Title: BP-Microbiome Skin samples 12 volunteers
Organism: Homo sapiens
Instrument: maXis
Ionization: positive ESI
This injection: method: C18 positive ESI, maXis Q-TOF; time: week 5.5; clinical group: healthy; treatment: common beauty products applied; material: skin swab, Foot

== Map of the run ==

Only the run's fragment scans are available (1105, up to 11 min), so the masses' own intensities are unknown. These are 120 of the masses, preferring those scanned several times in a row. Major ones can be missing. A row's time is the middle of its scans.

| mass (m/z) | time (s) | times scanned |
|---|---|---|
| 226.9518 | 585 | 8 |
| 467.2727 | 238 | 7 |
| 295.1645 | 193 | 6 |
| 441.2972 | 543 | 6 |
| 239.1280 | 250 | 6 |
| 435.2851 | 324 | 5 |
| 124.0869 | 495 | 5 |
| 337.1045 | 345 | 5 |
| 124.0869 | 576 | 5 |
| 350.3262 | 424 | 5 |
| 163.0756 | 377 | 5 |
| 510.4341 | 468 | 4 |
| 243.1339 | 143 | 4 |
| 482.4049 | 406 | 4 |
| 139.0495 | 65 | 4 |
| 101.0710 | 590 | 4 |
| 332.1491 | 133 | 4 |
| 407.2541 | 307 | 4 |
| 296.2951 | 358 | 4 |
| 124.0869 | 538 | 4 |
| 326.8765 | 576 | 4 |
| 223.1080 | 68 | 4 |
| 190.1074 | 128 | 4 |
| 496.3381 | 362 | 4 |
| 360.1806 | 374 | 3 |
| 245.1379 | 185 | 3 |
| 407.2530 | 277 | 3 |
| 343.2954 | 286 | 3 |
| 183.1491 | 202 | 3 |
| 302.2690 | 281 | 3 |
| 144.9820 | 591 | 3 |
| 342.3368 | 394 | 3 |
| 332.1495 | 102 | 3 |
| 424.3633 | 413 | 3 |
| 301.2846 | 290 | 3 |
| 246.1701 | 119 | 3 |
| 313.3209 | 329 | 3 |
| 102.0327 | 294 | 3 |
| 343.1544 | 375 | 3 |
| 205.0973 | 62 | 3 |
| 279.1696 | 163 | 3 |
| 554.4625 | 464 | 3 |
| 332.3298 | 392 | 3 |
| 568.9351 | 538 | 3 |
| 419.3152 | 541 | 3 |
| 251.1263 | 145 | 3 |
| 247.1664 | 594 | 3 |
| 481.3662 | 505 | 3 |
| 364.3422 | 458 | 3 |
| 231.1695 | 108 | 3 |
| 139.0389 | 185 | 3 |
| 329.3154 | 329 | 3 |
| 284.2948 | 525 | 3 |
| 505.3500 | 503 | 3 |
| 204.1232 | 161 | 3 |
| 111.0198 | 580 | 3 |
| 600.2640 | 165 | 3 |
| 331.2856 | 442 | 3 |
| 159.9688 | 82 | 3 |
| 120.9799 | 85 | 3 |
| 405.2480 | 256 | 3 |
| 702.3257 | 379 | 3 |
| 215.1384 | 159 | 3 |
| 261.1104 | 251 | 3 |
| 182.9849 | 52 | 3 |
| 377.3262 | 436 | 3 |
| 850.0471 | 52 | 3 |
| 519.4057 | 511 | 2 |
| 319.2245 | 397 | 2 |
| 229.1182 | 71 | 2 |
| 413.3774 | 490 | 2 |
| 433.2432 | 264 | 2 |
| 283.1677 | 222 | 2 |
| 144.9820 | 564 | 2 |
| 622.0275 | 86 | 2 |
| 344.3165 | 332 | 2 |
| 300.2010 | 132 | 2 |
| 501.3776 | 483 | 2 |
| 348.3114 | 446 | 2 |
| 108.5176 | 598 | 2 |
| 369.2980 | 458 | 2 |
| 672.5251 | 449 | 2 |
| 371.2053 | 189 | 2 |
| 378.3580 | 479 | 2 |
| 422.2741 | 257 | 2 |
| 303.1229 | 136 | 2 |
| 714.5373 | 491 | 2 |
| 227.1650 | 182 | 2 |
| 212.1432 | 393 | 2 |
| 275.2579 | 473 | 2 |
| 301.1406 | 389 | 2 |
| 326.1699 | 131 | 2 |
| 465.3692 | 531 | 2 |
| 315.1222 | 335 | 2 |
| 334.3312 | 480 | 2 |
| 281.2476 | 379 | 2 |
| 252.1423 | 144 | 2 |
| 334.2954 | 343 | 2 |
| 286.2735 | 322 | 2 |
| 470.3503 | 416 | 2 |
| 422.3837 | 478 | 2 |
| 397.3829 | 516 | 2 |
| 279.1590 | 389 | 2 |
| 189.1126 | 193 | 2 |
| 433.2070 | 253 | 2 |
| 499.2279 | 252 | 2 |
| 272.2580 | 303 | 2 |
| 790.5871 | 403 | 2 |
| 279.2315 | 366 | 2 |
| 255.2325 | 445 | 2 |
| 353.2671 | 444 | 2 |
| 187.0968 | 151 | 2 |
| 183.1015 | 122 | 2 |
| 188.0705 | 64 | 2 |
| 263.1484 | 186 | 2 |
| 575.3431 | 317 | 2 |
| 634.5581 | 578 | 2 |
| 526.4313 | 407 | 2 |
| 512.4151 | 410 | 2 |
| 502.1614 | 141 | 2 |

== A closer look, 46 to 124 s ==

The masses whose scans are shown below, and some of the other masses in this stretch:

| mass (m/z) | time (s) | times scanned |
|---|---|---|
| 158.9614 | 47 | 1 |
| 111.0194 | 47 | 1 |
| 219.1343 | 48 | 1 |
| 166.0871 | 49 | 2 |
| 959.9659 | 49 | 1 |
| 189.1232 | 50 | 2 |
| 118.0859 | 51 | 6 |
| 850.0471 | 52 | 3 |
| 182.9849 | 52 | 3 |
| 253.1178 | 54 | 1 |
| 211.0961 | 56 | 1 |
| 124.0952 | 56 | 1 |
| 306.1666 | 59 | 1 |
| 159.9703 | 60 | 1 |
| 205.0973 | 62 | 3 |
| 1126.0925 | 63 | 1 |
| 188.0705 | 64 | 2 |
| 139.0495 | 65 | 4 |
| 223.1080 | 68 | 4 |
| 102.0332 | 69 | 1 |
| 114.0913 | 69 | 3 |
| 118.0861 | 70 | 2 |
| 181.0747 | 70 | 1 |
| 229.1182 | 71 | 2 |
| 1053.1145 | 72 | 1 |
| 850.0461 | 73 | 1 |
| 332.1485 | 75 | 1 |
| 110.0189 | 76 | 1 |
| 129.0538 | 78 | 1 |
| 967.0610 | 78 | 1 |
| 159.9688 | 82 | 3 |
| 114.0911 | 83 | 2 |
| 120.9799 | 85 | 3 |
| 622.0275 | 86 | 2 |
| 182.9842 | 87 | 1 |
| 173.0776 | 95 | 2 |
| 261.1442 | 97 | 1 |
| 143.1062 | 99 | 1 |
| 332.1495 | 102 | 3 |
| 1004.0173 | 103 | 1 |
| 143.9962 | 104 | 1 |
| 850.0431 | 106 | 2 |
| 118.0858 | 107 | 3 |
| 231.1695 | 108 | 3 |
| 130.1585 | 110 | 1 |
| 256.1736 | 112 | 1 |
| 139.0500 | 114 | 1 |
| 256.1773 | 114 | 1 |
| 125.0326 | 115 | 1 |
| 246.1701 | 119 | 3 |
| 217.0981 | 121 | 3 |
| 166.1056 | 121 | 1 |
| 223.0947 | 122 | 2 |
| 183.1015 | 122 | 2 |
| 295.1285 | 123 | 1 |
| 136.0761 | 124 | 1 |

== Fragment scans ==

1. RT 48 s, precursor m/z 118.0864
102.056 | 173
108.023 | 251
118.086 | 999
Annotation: Best ion formula, uncertain: C5H12NO2+. This scan alone may not settle the call.

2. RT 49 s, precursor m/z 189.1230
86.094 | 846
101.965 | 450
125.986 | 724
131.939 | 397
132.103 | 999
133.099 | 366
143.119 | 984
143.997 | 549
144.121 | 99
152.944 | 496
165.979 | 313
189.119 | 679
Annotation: Neutral losses: CH2O2 to 143.119. By mass alone: 132.103 C6H14NO2+. No formula scored well. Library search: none.

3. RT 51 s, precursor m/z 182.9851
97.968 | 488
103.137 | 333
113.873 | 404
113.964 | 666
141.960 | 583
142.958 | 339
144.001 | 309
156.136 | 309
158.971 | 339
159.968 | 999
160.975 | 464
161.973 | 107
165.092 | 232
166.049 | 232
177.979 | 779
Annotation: Reads as inorganic or metal-containing ion. (p = 0.80)

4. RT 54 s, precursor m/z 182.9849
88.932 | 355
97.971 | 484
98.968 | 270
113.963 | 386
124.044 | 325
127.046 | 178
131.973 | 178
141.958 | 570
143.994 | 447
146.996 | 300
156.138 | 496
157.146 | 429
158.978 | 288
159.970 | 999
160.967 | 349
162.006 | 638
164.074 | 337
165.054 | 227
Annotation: Reads as inorganic or metal-containing ion. This scan alone may not settle the call. (p = 0.78)

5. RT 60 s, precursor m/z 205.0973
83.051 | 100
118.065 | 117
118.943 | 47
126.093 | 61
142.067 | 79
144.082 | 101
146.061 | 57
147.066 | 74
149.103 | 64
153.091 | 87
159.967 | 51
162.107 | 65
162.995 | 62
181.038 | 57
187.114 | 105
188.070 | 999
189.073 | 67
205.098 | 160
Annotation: Likely formula C11H12N2O2 ([M+H]+, ion C11H13N2O2+). (p = 0.83).
Assigned peaks: m/z 205.098 precursor; m/z 188.070 C11H10NO2+ (NH3 lost); m/z 146.061 C9H8NO+ (C2H5NO lost); m/z 118.065 C8H8N+ (C3H5NO2 lost)

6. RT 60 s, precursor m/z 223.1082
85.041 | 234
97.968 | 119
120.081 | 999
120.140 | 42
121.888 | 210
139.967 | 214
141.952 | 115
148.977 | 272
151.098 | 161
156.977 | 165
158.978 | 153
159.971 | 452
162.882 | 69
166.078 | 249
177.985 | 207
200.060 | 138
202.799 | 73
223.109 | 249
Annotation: Best ion formula, uncertain: C11H15N2O3+. This scan alone may not settle the call. Much of the strong signal is not assigned to this ion.

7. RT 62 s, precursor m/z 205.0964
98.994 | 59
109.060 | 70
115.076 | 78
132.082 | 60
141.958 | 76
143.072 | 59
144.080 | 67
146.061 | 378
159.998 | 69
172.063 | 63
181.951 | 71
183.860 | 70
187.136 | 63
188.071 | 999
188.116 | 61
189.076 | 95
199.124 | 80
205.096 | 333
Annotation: Likely formula C11H12N2O2 ([M+H]+, ion C11H13N2O2+). (p = 0.86).
Chance of each structure for C11H12N2O2 [M+H]+: Tryptophan, NC(Cc1c[nH]c2ccccc12)C(=O)O, p=0.24; 2-(1H-indol-3-ylmethylamino)acetic acid, O=C(O)CNCc1c[nH]c2ccccc12, p=0.03; not listed, p=0.73
Assigned peaks: m/z 205.096 precursor; m/z 188.071 C11H10NO2+ (NH3 lost); m/z 146.061 C9H8NO+ (C2H5NO lost); m/z 144.080 C10H10N+ (CH3NO2 lost); m/z 132.082 C9H10N+ (C2H3NO2 lost)

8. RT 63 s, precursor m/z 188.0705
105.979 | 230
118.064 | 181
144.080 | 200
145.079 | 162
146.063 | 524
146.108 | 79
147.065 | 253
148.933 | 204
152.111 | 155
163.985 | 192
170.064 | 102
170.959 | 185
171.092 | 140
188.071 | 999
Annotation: Elutes with scan 5, and the two masses fit one molecule, C11H12N2O2, as [M+H]+ there and [M+H-NH3]+ here. So this ion is probably C11H10NO2+.

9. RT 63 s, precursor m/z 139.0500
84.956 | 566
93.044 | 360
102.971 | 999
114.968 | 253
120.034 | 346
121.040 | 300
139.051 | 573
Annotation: Likely formula C6H6N2O2 ([M+H]+, ion C6H7N2O2+). Much of the strong signal is not assigned to this ion.

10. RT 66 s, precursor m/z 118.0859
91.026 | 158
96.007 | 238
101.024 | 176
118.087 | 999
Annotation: Ion formula C5H12NO2+; adduct and structure open. This scan alone may not settle the call.

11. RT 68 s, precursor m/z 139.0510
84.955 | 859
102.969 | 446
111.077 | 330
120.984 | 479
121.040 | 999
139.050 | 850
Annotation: Ion formula C6H7N2O2+; adduct and structure open. This scan alone may not settle the call.

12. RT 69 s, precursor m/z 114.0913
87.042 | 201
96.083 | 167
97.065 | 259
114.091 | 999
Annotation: Ion formula C6H12NO+; adduct and structure open.

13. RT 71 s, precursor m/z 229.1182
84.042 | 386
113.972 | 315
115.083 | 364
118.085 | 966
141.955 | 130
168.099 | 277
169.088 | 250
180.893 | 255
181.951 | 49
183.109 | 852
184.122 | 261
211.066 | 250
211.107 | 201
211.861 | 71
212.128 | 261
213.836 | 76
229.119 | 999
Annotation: Likely formula C10H16N2O4 ([M+H]+, ion C10H17N2O4+).

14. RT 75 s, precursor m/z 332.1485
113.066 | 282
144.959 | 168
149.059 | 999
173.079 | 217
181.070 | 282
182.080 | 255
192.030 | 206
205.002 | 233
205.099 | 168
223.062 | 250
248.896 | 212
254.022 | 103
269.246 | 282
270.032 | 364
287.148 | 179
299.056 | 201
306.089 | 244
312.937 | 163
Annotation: Best ion formula, uncertain: C18H22NO5+. This scan alone may not settle the call. Much of the strong signal is not assigned to this ion.

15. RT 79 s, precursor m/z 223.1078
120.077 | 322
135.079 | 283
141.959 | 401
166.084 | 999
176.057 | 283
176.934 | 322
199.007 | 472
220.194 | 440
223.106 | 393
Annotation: Ion formula C11H15N2O3+; adduct and structure open. This scan alone may not settle the call. Much of the strong signal is not assigned to this ion.

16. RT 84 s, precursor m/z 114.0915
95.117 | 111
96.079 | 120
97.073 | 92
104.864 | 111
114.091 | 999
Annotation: Best ion formula, uncertain: C6H12NO+.

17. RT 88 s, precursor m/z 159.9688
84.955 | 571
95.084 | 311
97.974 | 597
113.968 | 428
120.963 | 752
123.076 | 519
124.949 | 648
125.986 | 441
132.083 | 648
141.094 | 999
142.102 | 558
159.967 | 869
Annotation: Best ion formula, uncertain: C4H2NO4S+. This scan alone may not settle the call. Much of the strong signal is not assigned to this ion.

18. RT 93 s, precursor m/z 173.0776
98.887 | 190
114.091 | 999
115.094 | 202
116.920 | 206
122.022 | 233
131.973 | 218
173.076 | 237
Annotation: Best ion formula, uncertain: C6H14NaO4+. Another ion of the same compound would help confirm this. Much of the strong signal is not assigned to this ion.

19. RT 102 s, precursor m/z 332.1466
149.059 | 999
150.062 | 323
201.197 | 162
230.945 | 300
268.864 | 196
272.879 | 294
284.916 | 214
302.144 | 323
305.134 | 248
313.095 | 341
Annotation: Best ion formula, uncertain: C18H22NO5+. This scan alone may not settle the call. Much of the strong signal is not assigned to this ion.

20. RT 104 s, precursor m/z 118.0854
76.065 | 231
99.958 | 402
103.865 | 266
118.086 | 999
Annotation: Best ion formula, uncertain: C5H12NO2+. This scan alone may not settle the call.

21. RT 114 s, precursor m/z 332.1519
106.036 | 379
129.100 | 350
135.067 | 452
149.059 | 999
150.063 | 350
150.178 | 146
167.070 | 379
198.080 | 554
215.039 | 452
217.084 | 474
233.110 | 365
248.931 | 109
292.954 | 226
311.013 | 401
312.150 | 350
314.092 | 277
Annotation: Best ion formula, uncertain: C18H22NO5+. This scan alone may not settle the call. Much of the strong signal is not assigned to this ion.

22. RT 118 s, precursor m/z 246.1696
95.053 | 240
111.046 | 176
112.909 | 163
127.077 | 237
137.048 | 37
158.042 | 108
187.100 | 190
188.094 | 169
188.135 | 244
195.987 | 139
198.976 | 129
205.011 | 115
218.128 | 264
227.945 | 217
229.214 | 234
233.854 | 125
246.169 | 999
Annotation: Best ion formula, uncertain: C12H24NO4+. This scan alone may not settle the call. Much of the strong signal is not assigned to this ion.

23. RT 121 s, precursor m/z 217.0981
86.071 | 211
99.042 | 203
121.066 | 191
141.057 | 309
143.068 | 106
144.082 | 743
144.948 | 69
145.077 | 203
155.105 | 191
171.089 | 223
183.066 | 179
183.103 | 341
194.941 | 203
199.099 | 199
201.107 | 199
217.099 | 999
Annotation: Likely formula C12H12N2O2 ([M+H]+, ion C12H13N2O2+).

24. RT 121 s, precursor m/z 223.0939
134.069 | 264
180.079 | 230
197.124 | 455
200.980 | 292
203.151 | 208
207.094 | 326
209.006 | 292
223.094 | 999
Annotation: Ion formula C10H16NaO4+; adduct and structure open. Another ion of the same compound would help confirm this.

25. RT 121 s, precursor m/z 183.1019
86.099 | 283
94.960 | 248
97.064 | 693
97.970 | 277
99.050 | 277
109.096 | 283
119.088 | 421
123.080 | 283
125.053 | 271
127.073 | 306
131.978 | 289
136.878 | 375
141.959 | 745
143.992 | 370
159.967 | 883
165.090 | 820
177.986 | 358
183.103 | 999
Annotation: Best ion formula, uncertain: C10H15O3+. This scan alone may not settle the call. Much of the strong signal is not assigned to this ion.

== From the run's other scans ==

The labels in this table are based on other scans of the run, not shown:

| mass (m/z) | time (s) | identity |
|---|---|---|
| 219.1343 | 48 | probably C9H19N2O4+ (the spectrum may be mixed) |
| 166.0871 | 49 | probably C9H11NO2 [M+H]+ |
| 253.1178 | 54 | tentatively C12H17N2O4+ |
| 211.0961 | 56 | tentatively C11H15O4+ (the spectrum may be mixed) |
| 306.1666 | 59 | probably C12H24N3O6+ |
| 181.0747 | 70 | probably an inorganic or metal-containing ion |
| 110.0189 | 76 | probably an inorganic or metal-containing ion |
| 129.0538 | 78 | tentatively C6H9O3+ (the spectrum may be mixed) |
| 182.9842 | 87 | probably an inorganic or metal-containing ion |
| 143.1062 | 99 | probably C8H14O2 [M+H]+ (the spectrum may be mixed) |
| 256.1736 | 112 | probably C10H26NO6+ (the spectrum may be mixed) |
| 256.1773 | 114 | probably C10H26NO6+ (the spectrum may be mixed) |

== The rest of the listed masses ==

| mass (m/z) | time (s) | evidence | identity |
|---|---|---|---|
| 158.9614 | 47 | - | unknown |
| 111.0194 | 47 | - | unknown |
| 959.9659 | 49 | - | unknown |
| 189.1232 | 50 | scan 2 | unknown |
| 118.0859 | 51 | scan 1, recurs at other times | tentatively C5H12NO2+ (perhaps background, or a peak's tail) |
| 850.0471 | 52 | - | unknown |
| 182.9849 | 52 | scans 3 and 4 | probably an inorganic or metal-containing ion |
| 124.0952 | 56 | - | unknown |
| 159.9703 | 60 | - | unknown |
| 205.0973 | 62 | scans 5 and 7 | probably C11H12N2O2 [M+H]+ |
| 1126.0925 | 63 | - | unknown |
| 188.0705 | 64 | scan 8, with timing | probably [M+H-NH3]+ of the molecule that gives 205.0973 (C11H12N2O2) |
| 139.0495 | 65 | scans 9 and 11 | probably C6H6N2O2 [M+H]+ (the spectrum may be mixed) |
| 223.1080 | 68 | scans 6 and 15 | tentatively C11H15N2O3+ (the spectrum may be mixed) |
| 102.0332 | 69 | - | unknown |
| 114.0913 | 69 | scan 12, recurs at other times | probably C6H12NO+ (perhaps background, or a peak's tail) |
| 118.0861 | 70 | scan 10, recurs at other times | probably C5H12NO2+ (perhaps background, or a peak's tail) |
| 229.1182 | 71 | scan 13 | probably C10H16N2O4 [M+H]+ |
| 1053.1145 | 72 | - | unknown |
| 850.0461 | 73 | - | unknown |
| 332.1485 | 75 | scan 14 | tentatively C18H22NO5+ (the spectrum may be mixed) |
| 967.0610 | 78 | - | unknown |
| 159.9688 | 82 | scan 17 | tentatively C4H2NO4S+ (the spectrum may be mixed) |
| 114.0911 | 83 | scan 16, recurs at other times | tentatively C6H12NO+ (perhaps background, or a peak's tail) |
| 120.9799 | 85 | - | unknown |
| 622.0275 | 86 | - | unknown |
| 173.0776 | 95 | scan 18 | tentatively C6H14NaO4+ (the spectrum may be mixed) |
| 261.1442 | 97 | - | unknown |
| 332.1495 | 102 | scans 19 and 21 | tentatively C18H22NO5+ (the spectrum may be mixed) |
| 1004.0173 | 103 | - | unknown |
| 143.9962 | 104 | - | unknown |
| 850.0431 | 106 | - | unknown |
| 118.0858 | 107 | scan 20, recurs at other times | tentatively C5H12NO2+ (perhaps background, or a peak's tail) |
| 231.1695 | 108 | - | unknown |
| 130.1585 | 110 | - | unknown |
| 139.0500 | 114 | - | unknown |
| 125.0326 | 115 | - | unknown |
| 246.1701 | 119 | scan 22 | tentatively C12H24NO4+ (the spectrum may be mixed) |
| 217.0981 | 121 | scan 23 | probably C12H12N2O2 [M+H]+ |
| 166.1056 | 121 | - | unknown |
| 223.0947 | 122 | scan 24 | probably C10H16NaO4+ |
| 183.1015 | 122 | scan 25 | tentatively C10H15O3+ (the spectrum may be mixed) |
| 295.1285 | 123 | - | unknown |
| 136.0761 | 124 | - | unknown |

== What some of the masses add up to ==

- At 62 s, 2 masses probably come from one molecule, C11H12N2O2: 205.0973 [M+H]+ and 188.0705 [M+H-NH3]+.